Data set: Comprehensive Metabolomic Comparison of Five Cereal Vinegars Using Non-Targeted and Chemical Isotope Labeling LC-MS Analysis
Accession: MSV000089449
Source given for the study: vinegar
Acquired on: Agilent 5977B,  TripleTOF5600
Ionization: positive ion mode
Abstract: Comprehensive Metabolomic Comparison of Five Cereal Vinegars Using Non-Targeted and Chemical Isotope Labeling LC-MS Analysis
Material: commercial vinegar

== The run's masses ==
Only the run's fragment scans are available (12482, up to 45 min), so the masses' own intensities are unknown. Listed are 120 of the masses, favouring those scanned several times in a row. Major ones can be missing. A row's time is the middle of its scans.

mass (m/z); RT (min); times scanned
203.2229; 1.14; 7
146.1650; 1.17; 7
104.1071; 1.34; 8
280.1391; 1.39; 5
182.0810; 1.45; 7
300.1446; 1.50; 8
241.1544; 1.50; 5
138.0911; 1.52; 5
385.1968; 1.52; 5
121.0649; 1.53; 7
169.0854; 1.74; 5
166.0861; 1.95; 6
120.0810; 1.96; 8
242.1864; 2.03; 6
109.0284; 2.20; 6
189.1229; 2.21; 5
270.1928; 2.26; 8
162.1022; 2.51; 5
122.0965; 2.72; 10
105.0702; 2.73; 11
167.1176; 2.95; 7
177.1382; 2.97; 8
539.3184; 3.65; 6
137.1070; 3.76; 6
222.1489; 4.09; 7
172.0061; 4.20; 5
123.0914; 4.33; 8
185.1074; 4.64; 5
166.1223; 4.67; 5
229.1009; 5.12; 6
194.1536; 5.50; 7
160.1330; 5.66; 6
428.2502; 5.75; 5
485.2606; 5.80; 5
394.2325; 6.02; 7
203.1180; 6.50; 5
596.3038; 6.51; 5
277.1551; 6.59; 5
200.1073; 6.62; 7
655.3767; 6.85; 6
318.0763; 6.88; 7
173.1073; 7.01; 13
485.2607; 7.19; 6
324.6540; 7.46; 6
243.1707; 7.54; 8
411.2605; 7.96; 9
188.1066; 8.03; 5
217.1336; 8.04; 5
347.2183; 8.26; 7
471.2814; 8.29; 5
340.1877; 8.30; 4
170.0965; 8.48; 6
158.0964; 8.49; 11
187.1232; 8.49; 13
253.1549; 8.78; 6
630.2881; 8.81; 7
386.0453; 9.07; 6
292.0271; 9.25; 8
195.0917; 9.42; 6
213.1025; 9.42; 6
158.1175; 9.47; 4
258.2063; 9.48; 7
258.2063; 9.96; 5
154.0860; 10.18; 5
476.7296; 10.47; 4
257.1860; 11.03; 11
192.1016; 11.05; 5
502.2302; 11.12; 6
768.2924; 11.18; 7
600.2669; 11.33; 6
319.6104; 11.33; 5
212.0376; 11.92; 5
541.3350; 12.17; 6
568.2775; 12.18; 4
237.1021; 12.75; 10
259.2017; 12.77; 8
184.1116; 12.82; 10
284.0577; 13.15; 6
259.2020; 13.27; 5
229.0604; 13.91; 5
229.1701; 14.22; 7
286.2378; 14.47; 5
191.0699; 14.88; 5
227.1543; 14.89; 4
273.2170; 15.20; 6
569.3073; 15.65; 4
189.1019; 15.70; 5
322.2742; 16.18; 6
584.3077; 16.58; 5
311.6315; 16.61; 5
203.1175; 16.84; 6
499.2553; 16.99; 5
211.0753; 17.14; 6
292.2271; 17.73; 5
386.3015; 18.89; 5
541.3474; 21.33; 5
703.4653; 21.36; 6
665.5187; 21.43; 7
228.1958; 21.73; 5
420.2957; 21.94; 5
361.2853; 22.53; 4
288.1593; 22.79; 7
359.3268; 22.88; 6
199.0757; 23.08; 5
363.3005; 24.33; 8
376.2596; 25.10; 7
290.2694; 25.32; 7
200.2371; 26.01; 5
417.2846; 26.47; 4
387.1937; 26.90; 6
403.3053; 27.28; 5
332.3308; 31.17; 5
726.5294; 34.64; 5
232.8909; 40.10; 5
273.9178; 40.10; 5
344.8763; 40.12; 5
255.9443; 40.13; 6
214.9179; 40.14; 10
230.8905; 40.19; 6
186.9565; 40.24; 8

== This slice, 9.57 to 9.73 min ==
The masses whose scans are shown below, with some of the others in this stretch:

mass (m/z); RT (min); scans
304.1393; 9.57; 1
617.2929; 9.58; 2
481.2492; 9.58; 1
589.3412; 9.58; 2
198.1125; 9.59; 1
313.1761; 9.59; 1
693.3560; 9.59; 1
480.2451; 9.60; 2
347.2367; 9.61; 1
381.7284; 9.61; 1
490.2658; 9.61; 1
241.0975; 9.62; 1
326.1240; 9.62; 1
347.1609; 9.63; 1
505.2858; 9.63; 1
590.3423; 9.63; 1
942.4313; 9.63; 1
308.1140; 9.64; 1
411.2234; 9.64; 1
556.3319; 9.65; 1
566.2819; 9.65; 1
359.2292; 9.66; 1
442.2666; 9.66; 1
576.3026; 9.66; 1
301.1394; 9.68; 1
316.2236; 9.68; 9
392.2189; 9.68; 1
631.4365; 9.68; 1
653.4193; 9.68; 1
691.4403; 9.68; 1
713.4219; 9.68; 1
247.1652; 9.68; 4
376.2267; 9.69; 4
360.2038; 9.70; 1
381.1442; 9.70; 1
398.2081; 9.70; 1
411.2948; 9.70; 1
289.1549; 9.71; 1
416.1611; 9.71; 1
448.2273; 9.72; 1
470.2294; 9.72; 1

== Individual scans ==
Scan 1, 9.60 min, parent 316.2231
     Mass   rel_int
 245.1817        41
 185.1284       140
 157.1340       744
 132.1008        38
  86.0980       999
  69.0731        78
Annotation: Ion formula C15H30N3O4+; adduct and structure open. This scan alone may not settle the call. Some main peaks are unassigned, so the spectrum may be mixed.

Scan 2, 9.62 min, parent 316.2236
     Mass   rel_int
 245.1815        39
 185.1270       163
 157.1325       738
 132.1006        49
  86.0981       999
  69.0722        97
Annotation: Ion formula C15H30N3O4+; adduct and structure open. This scan alone may not settle the call. Some main peaks are unassigned, so the spectrum may be mixed.

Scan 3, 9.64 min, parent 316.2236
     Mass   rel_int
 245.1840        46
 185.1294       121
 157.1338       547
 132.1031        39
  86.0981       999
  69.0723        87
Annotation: Ion formula C15H30N3O4+; adduct and structure open. This scan alone may not settle the call. Some main peaks are unassigned, so the spectrum may be mixed.

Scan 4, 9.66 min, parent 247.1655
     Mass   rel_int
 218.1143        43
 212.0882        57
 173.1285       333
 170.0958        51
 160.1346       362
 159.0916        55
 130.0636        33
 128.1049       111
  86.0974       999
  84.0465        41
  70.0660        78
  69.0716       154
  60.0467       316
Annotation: C11H23N2O4+; most likely C11H22N2O4 as [M+H]+. No structure assigned. Estimated probability 0.99. Class: Carboxylic acids and derivatives.
Ranked candidates for C11H22N2O4 [M+H]+: 19% CCOC(=O)C(NC(=O)C(N)CO)C(C)CC (in silico); 81% none of these

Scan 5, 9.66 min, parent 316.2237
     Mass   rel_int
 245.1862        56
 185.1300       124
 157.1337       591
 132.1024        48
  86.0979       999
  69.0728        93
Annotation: Assigned product ions: 185.1300 C9H17N2O2+, 157.1337 C8H17N2O+. C15H30N3O4+; most likely C15H29N3O4 as [M+H]+. No structure assigned.

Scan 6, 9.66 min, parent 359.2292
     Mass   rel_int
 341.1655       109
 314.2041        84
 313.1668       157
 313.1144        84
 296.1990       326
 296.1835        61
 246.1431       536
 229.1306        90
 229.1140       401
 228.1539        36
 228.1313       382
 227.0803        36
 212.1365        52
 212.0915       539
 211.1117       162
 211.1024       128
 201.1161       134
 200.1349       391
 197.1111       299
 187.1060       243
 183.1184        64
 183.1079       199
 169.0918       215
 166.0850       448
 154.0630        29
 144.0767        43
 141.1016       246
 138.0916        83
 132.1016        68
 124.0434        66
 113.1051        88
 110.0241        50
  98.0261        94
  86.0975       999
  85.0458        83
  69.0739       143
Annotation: Ion formula C16H31N4O5+; adduct and structure open. This scan alone may not settle the call.

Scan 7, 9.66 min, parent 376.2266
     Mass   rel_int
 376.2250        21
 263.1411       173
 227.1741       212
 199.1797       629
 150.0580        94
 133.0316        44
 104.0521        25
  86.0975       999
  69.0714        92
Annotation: [M+H]+ of C17H33N3O4S; a weak lead is Leu-Ile-Met, CCC(C)C(NC(=O)C(N)CC(C)C)C(=O)NC(CCSC)C(=O)O or something close to it. Estimated probability 0.51.

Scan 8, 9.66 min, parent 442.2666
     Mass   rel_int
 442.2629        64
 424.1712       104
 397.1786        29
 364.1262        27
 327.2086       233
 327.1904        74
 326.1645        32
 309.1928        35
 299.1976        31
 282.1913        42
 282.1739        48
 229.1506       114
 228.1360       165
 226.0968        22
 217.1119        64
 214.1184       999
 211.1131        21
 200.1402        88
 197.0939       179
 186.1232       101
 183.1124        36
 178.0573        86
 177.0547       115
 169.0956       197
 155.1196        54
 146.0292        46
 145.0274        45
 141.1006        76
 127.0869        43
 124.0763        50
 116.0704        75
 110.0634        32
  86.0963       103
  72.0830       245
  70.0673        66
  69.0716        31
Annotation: C20H36N5O6+; most likely C20H35N5O6 as [M+H]+. No structure assigned. Estimated probability 0.96.

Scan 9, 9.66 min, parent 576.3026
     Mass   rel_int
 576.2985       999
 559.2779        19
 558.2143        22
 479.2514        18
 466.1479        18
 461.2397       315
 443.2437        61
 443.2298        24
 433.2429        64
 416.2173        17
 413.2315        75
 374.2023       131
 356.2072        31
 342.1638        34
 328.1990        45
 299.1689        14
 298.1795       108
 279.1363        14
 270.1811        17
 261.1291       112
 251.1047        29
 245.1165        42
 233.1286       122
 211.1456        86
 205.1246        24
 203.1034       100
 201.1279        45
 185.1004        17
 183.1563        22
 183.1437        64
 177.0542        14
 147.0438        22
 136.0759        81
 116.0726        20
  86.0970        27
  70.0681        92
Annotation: Low-mass fragments fit 86.0970 C5H12N+.

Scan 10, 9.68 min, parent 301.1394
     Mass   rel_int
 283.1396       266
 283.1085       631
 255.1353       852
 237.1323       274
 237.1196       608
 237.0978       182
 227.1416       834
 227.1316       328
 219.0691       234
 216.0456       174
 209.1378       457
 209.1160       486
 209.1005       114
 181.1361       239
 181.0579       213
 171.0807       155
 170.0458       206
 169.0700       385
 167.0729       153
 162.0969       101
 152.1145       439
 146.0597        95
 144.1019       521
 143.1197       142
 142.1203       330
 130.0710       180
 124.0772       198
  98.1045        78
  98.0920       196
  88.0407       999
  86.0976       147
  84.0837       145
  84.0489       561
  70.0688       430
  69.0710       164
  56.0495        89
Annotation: Losses from the precursor: CH2O2 to 255.1353. Best ion formula, uncertain: C13H21N2O6+.

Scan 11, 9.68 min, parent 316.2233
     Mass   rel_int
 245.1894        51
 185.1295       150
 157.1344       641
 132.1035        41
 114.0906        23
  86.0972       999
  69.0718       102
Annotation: Assigned product ions: 185.1295 C9H17N2O2+, 157.1344 C8H17N2O+, 86.0972 C5H12N+. C15H30N3O4+; most likely C15H29N3O4 as [M+H]+. No structure assigned. Estimated probability 0.99.
Ranked candidates for C15H29N3O4 [M+H]+: 8% Ala-Ile-Ile, CCC(C)C(NC(=O)C(NC(=O)C(C)N)C(C)CC)C(=O)O; 6% Ala-Ile-Leu, CCC(C)C(NC(=O)C(C)N)C(=O)NC(CC(C)C)C(=O)O; 5% Ala-Leu-Ile, CCC(C)C(NC(=O)C(CC(C)C)NC(=O)C(C)N)C(=O)O; 3% Ala-Leu-Leu, CC(C)CC(NC(=O)C(CC(C)C)NC(=O)C(C)N)C(=O)O; 78% none of these

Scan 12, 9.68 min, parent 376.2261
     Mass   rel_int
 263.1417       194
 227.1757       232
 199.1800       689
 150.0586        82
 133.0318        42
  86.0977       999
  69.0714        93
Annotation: Fragment formulas: 227.1757 C12H23N2O2+, 199.1800 C11H23N2O+, 86.0977 C5H12N+. [M+H]+ of C17H33N3O4S; a weak lead is Leu-Ile-Met, CCC(C)C(NC(=O)C(N)CC(C)C)C(=O)NC(CCSC)C(=O)O or something close to it. Estimated probability 0.51.

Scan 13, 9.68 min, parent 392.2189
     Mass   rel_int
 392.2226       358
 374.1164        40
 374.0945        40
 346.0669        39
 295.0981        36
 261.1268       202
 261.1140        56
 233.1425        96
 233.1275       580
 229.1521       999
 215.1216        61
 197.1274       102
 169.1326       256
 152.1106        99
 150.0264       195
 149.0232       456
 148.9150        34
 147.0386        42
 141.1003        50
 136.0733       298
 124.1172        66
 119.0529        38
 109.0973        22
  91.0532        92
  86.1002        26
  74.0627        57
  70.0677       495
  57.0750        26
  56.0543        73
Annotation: Best ion formula, uncertain: C20H30N3O5+. This scan alone may not settle the call.

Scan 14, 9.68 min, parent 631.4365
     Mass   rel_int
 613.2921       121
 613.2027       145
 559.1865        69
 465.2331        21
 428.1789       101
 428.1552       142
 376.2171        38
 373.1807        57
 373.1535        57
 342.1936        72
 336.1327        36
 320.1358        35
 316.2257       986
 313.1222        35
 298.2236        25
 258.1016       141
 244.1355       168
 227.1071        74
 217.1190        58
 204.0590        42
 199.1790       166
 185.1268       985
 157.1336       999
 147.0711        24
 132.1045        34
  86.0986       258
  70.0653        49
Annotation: Best ion formula, uncertain: C30H59N6O8+. This ion alone may not settle the call. Estimated probability 0.57.

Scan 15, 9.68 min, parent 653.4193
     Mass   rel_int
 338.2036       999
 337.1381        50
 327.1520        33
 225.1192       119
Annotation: C30H58N6NaO8+; most likely C15H29N3O4 as [2M+Na]+. No structure assigned. This ion alone may not settle the call. Estimated probability 0.93.

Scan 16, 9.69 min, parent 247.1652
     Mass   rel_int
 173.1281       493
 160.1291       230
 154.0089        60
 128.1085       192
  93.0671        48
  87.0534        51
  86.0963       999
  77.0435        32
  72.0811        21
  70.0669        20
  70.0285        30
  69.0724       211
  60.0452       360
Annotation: Peaks explained: 173.1281 C8H17N2O2+, 86.0963 C5H12N+, 60.0452 C2H6NO+. C11H23N2O4+; most likely C11H22N2O4 as [M+H]+. No structure assigned. Estimated probability 0.99. Class: Carboxylic acids and derivatives.
Ranked candidates for C11H22N2O4 [M+H]+: 19% CCOC(=O)C(NC(=O)C(N)CO)C(C)CC (in silico); 81% none of these

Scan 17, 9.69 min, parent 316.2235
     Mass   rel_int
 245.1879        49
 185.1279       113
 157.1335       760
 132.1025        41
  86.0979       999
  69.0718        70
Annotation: C15H30N3O4+; most likely C15H29N3O4 as [M+H]+. No structure assigned. Some main peaks are unassigned, so the spectrum may be mixed.

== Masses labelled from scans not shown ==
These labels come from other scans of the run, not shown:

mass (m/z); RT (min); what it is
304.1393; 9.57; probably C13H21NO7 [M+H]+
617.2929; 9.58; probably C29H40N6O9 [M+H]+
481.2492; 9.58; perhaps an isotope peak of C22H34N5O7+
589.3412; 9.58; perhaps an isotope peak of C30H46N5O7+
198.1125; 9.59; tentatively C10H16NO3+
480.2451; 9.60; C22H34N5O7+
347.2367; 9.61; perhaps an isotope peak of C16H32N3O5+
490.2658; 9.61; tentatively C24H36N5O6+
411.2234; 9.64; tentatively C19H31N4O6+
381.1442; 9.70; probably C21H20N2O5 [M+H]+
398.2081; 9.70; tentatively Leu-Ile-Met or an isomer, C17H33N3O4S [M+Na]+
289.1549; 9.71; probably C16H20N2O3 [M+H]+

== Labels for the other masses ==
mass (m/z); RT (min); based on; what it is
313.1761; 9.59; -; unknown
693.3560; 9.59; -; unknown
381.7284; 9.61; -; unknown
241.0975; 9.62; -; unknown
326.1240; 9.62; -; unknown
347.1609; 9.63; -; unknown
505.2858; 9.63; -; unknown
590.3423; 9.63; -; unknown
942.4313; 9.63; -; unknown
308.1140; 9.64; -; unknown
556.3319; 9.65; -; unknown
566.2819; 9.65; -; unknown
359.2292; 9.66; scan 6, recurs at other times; probably C16H31N4O5+ (perhaps background, or a peak's tail)
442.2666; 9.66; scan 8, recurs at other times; probably C20H35N5O6 [M+H]+ (perhaps background, or a peak's tail)
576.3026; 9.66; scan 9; unknown
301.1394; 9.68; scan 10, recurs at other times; tentatively C13H21N2O6+ (perhaps background, or a peak's tail)
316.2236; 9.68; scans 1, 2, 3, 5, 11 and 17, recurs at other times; probably C15H29N3O4 [M+H]+ (perhaps background, or a peak's tail)
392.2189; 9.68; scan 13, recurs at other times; tentatively C20H30N3O5+ (perhaps background, or a peak's tail)
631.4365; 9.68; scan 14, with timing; probably [2M+H]+ of the molecule that gives 653.4193 (C15H29N3O4)
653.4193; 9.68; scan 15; probably C15H29N3O4 [2M+Na]+
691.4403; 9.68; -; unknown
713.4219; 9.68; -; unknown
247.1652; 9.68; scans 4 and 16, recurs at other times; probably C11H22N2O4 [M+H]+ (perhaps background, or a peak's tail)
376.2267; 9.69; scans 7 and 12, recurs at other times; tentatively Leu-Ile-Met or an isomer, C17H33N3O4S [M+H]+ (perhaps background, or a peak's tail)
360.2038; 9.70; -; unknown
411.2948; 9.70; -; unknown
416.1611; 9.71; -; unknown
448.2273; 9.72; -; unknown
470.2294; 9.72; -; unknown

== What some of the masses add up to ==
- At 9.68 min, 2 masses probably come from one molecule, C15H29N3O4: 653.4193 [2M+Na]+ and 631.4365 [2M+H]+.